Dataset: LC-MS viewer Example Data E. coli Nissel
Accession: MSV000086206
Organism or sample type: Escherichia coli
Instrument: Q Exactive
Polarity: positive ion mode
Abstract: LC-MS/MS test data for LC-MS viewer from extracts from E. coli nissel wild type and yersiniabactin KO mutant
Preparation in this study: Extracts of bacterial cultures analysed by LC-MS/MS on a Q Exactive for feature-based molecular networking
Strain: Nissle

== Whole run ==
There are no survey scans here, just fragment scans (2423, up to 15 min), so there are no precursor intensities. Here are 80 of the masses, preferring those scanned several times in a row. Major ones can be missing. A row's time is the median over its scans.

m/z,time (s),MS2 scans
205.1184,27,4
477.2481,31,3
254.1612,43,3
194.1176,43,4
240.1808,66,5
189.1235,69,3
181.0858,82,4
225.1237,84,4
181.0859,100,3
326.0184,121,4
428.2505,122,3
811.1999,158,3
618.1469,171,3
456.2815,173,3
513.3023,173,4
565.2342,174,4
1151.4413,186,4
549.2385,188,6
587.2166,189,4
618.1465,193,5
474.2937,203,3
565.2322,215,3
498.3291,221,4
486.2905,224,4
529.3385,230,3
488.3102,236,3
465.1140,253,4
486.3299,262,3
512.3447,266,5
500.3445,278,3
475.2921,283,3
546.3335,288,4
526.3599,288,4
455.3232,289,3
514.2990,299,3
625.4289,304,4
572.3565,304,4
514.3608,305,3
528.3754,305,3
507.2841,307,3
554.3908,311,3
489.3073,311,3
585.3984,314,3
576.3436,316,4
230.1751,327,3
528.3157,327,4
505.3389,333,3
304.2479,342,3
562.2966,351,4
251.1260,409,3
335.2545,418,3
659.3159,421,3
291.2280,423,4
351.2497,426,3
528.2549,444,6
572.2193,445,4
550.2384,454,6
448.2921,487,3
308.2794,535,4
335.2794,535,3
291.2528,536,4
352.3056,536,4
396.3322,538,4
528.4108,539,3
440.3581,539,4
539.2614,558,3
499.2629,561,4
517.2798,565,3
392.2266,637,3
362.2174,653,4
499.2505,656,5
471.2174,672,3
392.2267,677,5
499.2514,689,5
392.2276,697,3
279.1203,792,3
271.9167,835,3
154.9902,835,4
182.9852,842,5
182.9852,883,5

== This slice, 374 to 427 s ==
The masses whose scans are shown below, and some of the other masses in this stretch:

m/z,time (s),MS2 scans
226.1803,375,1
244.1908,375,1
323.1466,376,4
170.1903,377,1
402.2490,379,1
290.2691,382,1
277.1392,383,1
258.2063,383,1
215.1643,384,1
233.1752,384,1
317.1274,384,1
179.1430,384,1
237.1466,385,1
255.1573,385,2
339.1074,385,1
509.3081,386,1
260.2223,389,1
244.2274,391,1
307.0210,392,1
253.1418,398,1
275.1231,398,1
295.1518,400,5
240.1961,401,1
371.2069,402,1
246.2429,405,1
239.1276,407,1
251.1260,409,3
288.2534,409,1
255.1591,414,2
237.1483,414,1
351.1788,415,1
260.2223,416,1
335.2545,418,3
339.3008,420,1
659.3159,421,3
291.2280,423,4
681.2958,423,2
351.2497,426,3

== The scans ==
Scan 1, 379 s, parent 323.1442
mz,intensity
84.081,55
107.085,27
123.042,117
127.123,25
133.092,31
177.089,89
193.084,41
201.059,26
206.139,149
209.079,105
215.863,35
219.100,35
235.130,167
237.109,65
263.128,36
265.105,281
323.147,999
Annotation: By mass alone: 127.123 C7H15N2+, 84.081 C5H10N+.

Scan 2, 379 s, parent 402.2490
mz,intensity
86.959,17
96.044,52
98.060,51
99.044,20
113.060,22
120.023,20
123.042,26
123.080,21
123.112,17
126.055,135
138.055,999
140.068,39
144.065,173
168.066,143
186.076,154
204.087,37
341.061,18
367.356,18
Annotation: Likely formula C20H35NO7 ([M+H]+, ion C20H36NO7+). Estimated probability 0.80. Class: Organooxygen compounds.
Assigned peaks: 186.076 = C8H12NO4+; 168.066 = C8H10NO3+; 144.065 = C6H10NO3+; 138.055 = C7H8NO2+; 126.055 = C6H8NO2+; 98.060 = C5H8NO+; 96.044 = C5H6NO+

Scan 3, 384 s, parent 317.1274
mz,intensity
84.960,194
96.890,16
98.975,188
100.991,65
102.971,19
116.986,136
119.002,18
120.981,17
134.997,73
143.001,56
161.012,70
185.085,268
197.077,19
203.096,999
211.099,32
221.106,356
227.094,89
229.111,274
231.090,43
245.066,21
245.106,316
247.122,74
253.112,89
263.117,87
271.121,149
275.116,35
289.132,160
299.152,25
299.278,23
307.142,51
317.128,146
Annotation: Likely calcium adduct ion: CaC13H25O6+. Estimated probability 0.86.

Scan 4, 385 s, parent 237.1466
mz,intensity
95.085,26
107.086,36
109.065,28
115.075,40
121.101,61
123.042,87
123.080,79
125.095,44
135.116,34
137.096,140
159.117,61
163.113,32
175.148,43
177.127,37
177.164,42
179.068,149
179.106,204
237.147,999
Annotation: Ion formula C12H22NaO3+; adduct and structure open. Another ion of the same compound would help confirm this. Estimated probability 0.96.
Assigned peaks: 237.147 = precursor; 179.068 = C8H12NaO3+ loss of C4H10; 177.127 = C12H17O+; 163.113 = C11H15O+; 159.117 = C12H15+; 137.096 = C9H13O+; 135.116 = C10H15+; 125.095 = C8H13O+ loss of C4H9NaO2; 123.080 = C8H11O+; 123.042 = C5H8NaO2+ loss of C7H14O; 121.101 = C9H13+; 115.075 = C6H11O2+ loss of C6H11NaO; 109.065 = C7H9O+; 107.086 = C8H11+; 95.085 = C7H11+ loss of C5H11NaO3

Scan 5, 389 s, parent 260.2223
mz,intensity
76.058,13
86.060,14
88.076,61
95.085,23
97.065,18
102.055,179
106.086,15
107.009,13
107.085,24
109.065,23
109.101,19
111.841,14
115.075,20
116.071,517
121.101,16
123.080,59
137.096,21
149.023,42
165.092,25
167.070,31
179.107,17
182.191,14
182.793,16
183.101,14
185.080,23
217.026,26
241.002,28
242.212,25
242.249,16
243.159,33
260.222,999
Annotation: [M+H]+ of C14H29NO3; probably CCCCCCCCCCNC(C(=O)O)C(C)O or a near isomer. Estimated probability 0.75. Class: Carboxylic acids and derivatives.
Assigned peaks: 260.222 = precursor; 242.212 = C14H28NO2+ loss of H2O; 137.096 = C9H13O+; 123.080 = C8H11O+; 116.071 = C5H10NO2+ loss of C9H20O; 109.065 = C7H9O+; 107.085 = C8H11+; 102.055 = C4H8NO2+ loss of C10H22O; 95.085 = C7H11+; 88.076 = C4H10NO+ loss of C10H20O2

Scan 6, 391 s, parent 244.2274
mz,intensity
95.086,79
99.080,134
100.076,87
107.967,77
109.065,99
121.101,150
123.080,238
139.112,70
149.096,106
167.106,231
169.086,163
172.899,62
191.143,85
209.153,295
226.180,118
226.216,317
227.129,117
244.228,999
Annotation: Likely formula C14H29NO2 ([M+H]+, ion C14H30NO2+).

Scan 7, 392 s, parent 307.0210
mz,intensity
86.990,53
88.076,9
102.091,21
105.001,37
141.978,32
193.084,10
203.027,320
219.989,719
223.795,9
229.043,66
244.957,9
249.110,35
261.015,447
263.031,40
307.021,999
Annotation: Tentatively O=C(O)C1CSC(c2csc(-c3ccccc3O)n2)=N1 (C13H10N2O3S2, [M+H]+). Estimated probability 0.55. Class: Carboxylic acids and derivatives.
Assigned peaks: 307.021 = precursor; 263.031 = C12H11N2OS2+ loss of CO2; 261.015 = C12H9N2OS2+ loss of CH2O2; 229.043 = C12H9N2OS+ loss of CH2O2S; 219.989 = C10H6NOS2+ loss of C3H5NO2; 203.027 = C10H7N2OS+ loss of C3H4O2S; 141.978 = C5H4NS2+ loss of C8H7NO3; 105.001 = C3H5O2S+; 86.990 = C3H3OS+
Chance of each structure for C13H10N2O3S2 [M+H]+: O=C(O)C1CSC(c2csc(-c3ccccc3O)n2)=N1 55%; C=COc1ccc2nc(C3=NC(C(=O)O)CS3)sc2c1 6%; O=C(O)C1CSC(C=Cc2nc3ccc(O)cc3s2)=N1 3%; none of these 36%

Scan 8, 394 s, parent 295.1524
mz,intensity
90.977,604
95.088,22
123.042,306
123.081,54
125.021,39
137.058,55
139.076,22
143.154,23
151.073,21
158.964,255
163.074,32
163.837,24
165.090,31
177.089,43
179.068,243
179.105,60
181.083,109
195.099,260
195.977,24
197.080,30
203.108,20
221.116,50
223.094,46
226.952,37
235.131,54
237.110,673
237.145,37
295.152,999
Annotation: Ion formula probably C14H24NaO5+. Estimated probability 0.58.
Assigned peaks: 295.152 = precursor; 237.145 = C12H22NaO3+ loss of C2H2O2; 237.110 = C11H18NaO4+ loss of C3H6O; 235.131 = C12H20NaO3+ loss of C2H4O2; 223.094 = C10H16NaO4+ loss of C4H8O; 221.116 = C11H18NaO3+ loss of C3H6O2; 197.080 = C10H13O4+; 195.099 = C9H16NaO3+ loss of C5H8O2; 181.083 = C8H14NaO3+ loss of C6H10O2; 179.068 = C8H12NaO3+ loss of C6H12O2; 177.089 = C9H14NaO2+ loss of C5H10O3; 163.074 = C8H12NaO2+ loss of C6H12O3; 137.058 = C6H10NaO2+ loss of C8H14O3; 125.021 = C4H6NaO3+ loss of C10H18O2; 123.081 = C8H11O+ loss of C6H13NaO4; 123.042 = C5H8NaO2+ loss of C9H16O3

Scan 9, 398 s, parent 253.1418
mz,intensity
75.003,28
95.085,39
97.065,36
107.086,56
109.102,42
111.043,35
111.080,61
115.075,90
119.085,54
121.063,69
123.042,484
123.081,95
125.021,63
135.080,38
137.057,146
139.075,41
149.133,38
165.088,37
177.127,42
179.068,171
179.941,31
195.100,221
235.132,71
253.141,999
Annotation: Likely formula C12H22O4 ([M+Na]+, ion C12H22NaO4+). Estimated probability 0.89.
Assigned peaks: 253.141 = precursor; 195.100 = C9H16NaO3+ loss of C3H6O; 179.068 = C8H12NaO3+ loss of C4H10O; 177.127 = C12H17O+; 165.088 = C8H14NaO2+ loss of C4H8O2; 149.133 = C11H17+; 139.075 = C8H11O2+; 137.057 = C6H10NaO2+ loss of C6H12O2; 135.080 = C9H11O+; 125.021 = C4H6NaO3+ loss of C8H16O; 123.081 = C8H11O+; 123.042 = C5H8NaO2+ loss of C7H14O2; 121.063 = C6H10NaO+ loss of C6H12O3; 119.085 = C9H11+; 115.075 = C6H11O2+ loss of C6H11NaO2; 111.080 = C7H11O+ loss of C5H11NaO3; 109.102 = C8H13+ loss of C4H9NaO4; 107.086 = C8H11+; 97.065 = C6H9O+ loss of C6H13NaO3; 95.085 = C7H11+ loss of C5H11NaO4

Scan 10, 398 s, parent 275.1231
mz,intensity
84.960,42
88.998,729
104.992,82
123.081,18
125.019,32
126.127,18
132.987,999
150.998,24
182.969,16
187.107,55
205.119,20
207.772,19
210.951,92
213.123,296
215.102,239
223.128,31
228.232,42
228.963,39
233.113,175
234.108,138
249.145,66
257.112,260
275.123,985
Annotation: Elutes with scan 9, and the two masses fit one molecule, C12H22O4, as [M+Na]+ there and [M+2Na-H]+ here. From this scan alone: Precursor loses H2O to 257.112, C2H2O to 233.113, C2H4O2 to 215.102.

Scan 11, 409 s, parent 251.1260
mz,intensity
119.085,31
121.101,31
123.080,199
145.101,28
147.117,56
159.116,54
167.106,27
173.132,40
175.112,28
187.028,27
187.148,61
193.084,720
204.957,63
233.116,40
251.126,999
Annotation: Likely formula C12H20O4 ([M+Na]+, ion C12H20NaO4+). Estimated probability 0.71.
Assigned peaks: 251.126 = precursor; 193.084 = C9H14NaO3+ loss of C3H6O; 159.116 = C12H15+; 147.117 = C11H15+; 123.080 = C8H11O+ loss of C4H9NaO3; 121.101 = C9H13+ loss of C3H7NaO4; 119.085 = C9H11+

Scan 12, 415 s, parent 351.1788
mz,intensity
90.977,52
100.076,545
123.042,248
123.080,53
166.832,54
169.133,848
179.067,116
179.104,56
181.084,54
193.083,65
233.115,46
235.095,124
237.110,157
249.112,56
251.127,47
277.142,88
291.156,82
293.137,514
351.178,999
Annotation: By mass alone: 169.133 C9H17N2O+, 100.076 C5H10NO+.

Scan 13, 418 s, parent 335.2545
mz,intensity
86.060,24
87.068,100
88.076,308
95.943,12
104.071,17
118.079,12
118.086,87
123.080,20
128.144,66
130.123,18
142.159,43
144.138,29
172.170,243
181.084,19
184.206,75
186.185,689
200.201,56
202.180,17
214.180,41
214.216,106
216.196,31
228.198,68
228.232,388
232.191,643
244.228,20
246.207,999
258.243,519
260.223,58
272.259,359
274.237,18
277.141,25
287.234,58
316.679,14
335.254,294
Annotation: By mass alone: 172.170 C10H22NO+, 128.144 C8H18N+, 118.086 C5H12NO2+, 88.076 C4H10NO+. Formula candidates: C16H35N2O5+ 0.10.

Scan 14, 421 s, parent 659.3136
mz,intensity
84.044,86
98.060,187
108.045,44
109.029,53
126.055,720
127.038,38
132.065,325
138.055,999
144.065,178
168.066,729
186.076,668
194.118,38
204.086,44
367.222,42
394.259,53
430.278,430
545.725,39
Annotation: By mass alone: 168.066 C8H10NO3+, 144.065 C6H10NO3+, 138.055 C7H8NO2+, 132.065 C5H10NO3+, 126.055 C6H8NO2+, 109.029 C6H5O2+, 98.060 C5H8NO+, 84.044 C4H6NO+.

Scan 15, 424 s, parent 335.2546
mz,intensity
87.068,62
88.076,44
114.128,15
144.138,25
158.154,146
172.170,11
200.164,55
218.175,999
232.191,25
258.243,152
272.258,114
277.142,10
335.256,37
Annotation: Ion formula probably C16H35N2O5+. Estimated probability 0.64.
Assigned peaks: 335.256 = precursor; 258.243 = C15H32NO2+ loss of CH3NO3; 218.175 = C11H24NO3+ loss of C5H11NO2; 200.164 = C11H22NO2+ loss of C5H13NO3; 158.154 = C9H20NO+ loss of C7H15NO4; 88.076 = C4H10NO+

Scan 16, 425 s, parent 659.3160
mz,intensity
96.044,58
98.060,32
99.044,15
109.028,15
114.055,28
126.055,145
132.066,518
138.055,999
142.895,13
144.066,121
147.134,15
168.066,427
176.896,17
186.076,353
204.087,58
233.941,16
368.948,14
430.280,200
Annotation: By mass alone: 168.066 C8H10NO3+, 144.066 C6H10NO3+, 138.055 C7H8NO2+, 132.066 C5H10NO3+, 126.055 C6H8NO2+, 96.044 C5H6NO+.

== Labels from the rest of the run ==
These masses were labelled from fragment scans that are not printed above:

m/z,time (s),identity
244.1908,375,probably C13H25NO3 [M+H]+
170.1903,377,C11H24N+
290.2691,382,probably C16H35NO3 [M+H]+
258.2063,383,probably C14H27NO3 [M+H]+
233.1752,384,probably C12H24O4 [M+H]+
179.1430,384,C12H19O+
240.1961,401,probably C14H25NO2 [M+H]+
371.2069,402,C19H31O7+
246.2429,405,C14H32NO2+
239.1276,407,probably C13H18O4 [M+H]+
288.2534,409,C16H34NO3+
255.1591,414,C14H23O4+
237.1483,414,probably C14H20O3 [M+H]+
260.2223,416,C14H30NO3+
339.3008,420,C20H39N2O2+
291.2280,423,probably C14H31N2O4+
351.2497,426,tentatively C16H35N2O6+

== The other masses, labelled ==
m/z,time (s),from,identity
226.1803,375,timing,probably [M+H-H2O]+ of the molecule that gives 244.1908 (C13H25NO3)
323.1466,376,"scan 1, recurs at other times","no label (perhaps background, or a peak's tail)"
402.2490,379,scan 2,probably C20H35NO7 [M+H]+
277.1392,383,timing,probably [M+2Na-H]+ of the molecule that gives 233.1752 (C12H24O4)
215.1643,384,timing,probably [M+H-H2O]+ of the molecule that gives 233.1752 (C12H24O4)
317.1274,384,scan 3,probably a calcium adduct ion
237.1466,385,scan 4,probably C12H22NaO3+
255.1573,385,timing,probably [M+Na]+ of the molecule that gives 233.1752 (C12H24O4)
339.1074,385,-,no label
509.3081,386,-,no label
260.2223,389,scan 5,"likely CCCCCCCCCCNC(C(=O)O)C(C)O or an isomer, C14H29NO3 [M+H]+"
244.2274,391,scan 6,probably C14H29NO2 [M+H]+
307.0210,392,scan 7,"tentatively O=C(O)C1CSC(c2csc(-c3ccccc3O)n2)=N1, C13H10N2O3S2 [M+H]+"
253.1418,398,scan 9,probably C12H22O4 [M+Na]+
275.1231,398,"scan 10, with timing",probably [M+2Na-H]+ of the molecule that gives 253.1418 (C12H22O4)
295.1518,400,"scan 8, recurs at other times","tentatively C14H24NaO5+ (perhaps background, or a peak's tail)"
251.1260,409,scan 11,probably C12H20O4 [M+Na]+
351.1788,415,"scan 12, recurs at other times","no label (perhaps background, or a peak's tail)"
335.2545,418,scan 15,tentatively C16H35N2O5+
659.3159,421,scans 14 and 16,no label
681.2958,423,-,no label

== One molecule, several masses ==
- At 375 s, 2 masses probably come from one molecule, C13H25NO3: 244.1908 [M+H]+ and 226.1803 [M+H-H2O]+.
- At 384 s, 4 masses probably come from one molecule, C12H24O4: 233.1752 [M+H]+, 255.1573 [M+Na]+, 215.1643 [M+H-H2O]+ and 277.1392 [M+2Na-H]+.
- At 398 s, 2 masses probably come from one molecule, C12H22O4: 253.1418 [M+Na]+ and 275.1231 [M+2Na-H]+.